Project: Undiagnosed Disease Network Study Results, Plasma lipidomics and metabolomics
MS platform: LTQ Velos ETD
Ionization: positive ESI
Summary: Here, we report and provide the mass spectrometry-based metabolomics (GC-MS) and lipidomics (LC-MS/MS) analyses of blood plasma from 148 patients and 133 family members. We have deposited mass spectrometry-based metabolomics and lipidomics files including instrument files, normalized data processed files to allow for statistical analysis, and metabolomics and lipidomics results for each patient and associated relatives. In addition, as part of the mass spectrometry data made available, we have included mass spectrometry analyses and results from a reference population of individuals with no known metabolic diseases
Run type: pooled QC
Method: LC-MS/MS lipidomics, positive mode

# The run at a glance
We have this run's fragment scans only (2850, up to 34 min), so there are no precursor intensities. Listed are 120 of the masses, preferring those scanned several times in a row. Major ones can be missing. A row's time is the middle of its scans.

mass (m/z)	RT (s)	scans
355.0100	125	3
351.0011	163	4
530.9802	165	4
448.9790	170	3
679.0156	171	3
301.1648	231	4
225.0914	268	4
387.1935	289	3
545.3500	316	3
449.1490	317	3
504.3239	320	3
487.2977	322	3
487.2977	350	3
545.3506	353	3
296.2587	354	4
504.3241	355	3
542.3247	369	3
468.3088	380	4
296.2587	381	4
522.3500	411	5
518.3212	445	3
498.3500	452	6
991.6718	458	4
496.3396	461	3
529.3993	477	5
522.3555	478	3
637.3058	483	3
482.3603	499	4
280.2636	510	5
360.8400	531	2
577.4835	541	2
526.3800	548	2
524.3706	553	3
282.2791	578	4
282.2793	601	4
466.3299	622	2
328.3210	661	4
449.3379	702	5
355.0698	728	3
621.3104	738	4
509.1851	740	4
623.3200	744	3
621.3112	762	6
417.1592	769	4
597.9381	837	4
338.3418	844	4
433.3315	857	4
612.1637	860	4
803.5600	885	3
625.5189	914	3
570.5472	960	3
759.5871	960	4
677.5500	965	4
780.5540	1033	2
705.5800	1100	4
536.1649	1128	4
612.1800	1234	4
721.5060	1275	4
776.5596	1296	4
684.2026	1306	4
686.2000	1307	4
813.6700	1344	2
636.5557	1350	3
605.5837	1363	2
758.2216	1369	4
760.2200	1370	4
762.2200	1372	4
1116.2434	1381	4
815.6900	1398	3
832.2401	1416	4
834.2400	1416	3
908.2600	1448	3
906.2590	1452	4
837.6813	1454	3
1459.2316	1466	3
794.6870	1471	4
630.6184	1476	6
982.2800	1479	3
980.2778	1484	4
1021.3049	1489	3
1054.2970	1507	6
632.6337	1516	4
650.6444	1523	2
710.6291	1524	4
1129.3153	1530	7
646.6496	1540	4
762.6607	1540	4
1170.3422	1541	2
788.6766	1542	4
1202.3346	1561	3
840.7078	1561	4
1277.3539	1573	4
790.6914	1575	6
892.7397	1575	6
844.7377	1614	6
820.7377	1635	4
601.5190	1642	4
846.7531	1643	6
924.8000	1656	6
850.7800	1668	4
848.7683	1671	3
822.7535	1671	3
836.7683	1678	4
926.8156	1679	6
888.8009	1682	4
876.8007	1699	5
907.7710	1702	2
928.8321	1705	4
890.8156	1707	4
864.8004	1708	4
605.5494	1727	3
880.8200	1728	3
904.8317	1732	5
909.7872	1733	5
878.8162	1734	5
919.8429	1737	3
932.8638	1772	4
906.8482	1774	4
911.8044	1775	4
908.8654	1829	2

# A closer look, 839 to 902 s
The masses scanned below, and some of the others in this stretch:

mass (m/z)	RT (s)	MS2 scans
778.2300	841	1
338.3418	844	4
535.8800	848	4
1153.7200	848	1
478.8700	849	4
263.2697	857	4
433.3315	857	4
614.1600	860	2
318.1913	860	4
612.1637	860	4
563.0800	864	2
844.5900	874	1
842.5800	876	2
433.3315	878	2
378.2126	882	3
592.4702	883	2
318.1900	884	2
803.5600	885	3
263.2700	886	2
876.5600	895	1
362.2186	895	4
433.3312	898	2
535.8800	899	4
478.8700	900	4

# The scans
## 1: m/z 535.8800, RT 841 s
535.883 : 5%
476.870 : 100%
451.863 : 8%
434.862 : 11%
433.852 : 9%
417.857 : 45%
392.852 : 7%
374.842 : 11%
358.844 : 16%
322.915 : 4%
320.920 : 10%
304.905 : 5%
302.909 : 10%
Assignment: Likely inorganic or metal-containing ion.

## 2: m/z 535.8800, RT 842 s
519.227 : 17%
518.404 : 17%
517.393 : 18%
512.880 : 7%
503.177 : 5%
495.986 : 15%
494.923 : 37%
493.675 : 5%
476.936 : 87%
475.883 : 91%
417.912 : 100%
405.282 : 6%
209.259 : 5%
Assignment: Likely inorganic or metal-containing ion. A better scan would help confirm this.

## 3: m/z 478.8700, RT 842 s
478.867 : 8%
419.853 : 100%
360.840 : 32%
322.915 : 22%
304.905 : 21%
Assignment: Likely inorganic or metal-containing ion.

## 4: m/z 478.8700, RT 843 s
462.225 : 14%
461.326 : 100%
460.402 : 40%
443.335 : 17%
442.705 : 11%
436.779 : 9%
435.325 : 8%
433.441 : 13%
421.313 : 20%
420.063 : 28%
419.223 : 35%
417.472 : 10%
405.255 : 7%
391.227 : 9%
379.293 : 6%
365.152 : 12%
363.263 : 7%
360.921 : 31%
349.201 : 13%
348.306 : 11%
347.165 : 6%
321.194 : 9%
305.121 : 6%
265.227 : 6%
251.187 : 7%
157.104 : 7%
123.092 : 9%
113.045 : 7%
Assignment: Likely inorganic or metal-containing ion. A better scan would help confirm this.

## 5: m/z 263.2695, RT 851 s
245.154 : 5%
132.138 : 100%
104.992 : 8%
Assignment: Ion formula probably C14H35N2O2+.
Peak assignments: 132.138 = C7H18NO+

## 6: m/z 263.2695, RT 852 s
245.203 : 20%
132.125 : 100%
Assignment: Ion formula probably C14H35N2O2+. A better scan would help confirm this.

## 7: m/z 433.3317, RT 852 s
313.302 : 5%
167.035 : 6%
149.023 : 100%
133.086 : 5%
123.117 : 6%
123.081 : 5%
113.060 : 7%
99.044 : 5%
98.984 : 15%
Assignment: Ion formula probably C27H45O4+.
Peak assignments: 167.035 = C8H7O4+; 149.023 = C8H5O3+; 123.117 = C9H15+; 123.081 = C8H11O+; 113.060 = C6H9O2+; 99.044 = C5H7O2+

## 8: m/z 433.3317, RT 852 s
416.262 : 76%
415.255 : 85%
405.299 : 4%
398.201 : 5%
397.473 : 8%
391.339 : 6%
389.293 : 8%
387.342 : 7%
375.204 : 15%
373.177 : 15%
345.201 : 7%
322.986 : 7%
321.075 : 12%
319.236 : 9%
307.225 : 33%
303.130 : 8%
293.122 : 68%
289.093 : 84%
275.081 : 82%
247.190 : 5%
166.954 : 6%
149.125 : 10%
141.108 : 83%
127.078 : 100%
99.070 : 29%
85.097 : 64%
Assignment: Ion formula probably C27H45O4+. A better scan would help confirm this. Some main peaks are unassigned, so the spectrum may be mixed.

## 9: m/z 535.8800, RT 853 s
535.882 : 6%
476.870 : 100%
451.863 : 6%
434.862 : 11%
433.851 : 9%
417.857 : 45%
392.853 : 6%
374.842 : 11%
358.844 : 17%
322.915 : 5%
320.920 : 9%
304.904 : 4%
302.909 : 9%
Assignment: Likely inorganic or metal-containing ion.

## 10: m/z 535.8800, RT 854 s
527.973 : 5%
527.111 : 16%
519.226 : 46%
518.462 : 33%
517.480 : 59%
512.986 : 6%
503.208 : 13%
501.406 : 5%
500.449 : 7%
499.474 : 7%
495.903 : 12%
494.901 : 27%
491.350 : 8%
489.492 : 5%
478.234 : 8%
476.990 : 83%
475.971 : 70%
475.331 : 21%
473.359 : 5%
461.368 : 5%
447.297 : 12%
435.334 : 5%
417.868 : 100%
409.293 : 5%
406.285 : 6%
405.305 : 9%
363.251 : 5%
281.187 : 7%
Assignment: Likely inorganic or metal-containing ion. A better scan would help confirm this.

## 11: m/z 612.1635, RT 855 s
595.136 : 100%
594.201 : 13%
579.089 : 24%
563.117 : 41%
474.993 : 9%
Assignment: Likely siloxane background ion. A better scan would help confirm this.

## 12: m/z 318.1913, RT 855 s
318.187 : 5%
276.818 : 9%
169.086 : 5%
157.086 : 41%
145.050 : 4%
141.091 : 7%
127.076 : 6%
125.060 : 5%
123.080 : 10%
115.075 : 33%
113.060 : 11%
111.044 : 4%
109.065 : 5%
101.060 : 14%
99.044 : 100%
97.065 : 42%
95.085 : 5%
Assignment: C15H28NO6+; most likely C15H24O6 as [M+NH4]+. No structure assigned.
Candidates for C15H24O6 [M+NH4]+, with the chance of each: CC=COC1C(C2COC(C)(C)O2)OC2OC(C)(C)OC21 (0.11); something else (0.89)
Peak assignments: 169.086 = C9H13O3+; 157.086 = C8H13O3+; 145.050 = C6H9O4+; 141.091 = C8H13O2+; 127.076 = C7H11O2+; 125.060 = C7H9O2+; 123.080 = C8H11O+; 115.075 = C6H11O2+; 113.060 = C6H9O2+; 111.044 = C6H7O2+; 109.065 = C7H9O+; 101.060 = C5H9O2+; 99.044 = C5H7O2+; 97.065 = C6H9O+; 95.085 = C7H11+

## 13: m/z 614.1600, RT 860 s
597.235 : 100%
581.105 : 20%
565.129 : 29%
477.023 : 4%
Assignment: Likely siloxane background ion. A better scan would help confirm this.

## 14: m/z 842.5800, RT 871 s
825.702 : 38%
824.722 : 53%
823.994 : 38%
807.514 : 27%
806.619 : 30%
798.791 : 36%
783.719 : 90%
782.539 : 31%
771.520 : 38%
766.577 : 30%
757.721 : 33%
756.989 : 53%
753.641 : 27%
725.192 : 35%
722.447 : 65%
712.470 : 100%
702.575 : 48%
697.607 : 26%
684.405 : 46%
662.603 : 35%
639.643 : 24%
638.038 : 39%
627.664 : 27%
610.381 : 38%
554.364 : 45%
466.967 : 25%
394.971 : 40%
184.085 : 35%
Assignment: Ion formula probably C50H76N5O6+. Another ion of the same compound would help confirm this.

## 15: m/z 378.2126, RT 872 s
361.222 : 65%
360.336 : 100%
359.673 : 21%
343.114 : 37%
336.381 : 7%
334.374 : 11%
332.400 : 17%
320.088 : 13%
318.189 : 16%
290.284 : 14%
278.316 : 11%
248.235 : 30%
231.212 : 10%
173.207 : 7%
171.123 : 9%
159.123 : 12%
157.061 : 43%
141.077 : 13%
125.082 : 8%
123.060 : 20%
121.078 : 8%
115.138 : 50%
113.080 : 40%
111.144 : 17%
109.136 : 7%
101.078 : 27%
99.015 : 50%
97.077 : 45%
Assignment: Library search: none. Formula: undetermined. By mass alone: 157.061 C6H9N2O3+, 141.077 C5H9N4O+, 125.082 C5H9N4+.

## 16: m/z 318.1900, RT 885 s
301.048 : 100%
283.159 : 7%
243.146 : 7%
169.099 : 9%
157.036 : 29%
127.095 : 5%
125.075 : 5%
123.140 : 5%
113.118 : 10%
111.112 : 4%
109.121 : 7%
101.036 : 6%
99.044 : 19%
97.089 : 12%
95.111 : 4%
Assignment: The ion is C15H28NO6+. A better scan would help confirm this.

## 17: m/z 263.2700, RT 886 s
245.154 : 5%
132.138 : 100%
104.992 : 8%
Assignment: Ion formula probably C14H35N2O2+.
Peak assignments: 132.138 = C7H18NO+

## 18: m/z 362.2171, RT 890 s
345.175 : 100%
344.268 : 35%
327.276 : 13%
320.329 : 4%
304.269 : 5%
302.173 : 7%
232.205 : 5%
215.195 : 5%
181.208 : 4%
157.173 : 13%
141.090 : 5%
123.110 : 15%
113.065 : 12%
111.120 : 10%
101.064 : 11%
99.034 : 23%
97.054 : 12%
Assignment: The ion is C17H32NO7+. A better scan would help confirm this. Some main peaks are unassigned, so the spectrum may be mixed.

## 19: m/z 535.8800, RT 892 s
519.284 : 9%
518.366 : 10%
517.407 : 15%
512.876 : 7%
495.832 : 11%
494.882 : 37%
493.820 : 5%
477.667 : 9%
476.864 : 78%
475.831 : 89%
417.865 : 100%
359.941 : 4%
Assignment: Likely inorganic or metal-containing ion.

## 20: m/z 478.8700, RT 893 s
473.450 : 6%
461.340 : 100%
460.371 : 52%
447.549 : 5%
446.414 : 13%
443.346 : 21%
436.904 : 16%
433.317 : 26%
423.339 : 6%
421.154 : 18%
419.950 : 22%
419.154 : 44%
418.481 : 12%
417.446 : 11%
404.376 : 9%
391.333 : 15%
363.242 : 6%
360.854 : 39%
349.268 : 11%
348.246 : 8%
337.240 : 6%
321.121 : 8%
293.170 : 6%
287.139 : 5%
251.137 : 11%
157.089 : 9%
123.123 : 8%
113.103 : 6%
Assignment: Likely inorganic or metal-containing ion. A better scan would help confirm this.

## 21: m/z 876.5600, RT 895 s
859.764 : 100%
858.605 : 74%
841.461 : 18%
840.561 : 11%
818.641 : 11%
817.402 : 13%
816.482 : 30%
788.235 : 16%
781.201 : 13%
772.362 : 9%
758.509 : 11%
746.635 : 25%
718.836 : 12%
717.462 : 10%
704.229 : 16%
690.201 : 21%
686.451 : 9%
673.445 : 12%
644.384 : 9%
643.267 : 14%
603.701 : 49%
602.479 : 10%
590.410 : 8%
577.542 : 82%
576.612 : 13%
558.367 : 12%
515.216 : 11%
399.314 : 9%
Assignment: Ion formula probably C45H83NO13P+. A better scan would help confirm this.

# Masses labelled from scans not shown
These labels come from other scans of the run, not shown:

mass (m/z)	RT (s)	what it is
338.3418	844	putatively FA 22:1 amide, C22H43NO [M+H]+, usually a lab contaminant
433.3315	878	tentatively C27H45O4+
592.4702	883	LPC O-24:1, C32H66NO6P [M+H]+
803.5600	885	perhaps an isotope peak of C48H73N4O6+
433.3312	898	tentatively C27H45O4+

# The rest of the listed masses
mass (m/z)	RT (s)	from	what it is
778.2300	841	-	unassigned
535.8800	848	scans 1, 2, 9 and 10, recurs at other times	probably an inorganic or metal-containing ion (perhaps background, or a peak's tail)
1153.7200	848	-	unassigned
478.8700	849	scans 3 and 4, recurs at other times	probably an inorganic or metal-containing ion (perhaps background, or a peak's tail)
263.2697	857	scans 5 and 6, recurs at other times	tentatively C14H35N2O2+ (perhaps background, or a peak's tail)
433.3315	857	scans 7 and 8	tentatively C27H45O4+
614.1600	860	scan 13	probably a siloxane background ion
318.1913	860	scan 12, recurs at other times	probably C15H24O6 [M+NH4]+ (perhaps background, or a peak's tail)
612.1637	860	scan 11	probably a siloxane background ion
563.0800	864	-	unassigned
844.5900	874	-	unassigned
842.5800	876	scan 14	tentatively C50H76N5O6+
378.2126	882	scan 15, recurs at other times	unassigned (perhaps background, or a peak's tail)
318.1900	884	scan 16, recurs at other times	probably C15H28NO6+ (perhaps background, or a peak's tail)
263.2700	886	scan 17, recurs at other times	tentatively C14H35N2O2+ (perhaps background, or a peak's tail)
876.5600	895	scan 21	tentatively C45H83NO13P+
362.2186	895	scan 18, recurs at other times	probably C17H32NO7+ (the spectrum may be mixed) (perhaps background, or a peak's tail)
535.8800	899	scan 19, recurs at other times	probably an inorganic or metal-containing ion (perhaps background, or a peak's tail)
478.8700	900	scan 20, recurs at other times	probably an inorganic or metal-containing ion (perhaps background, or a peak's tail)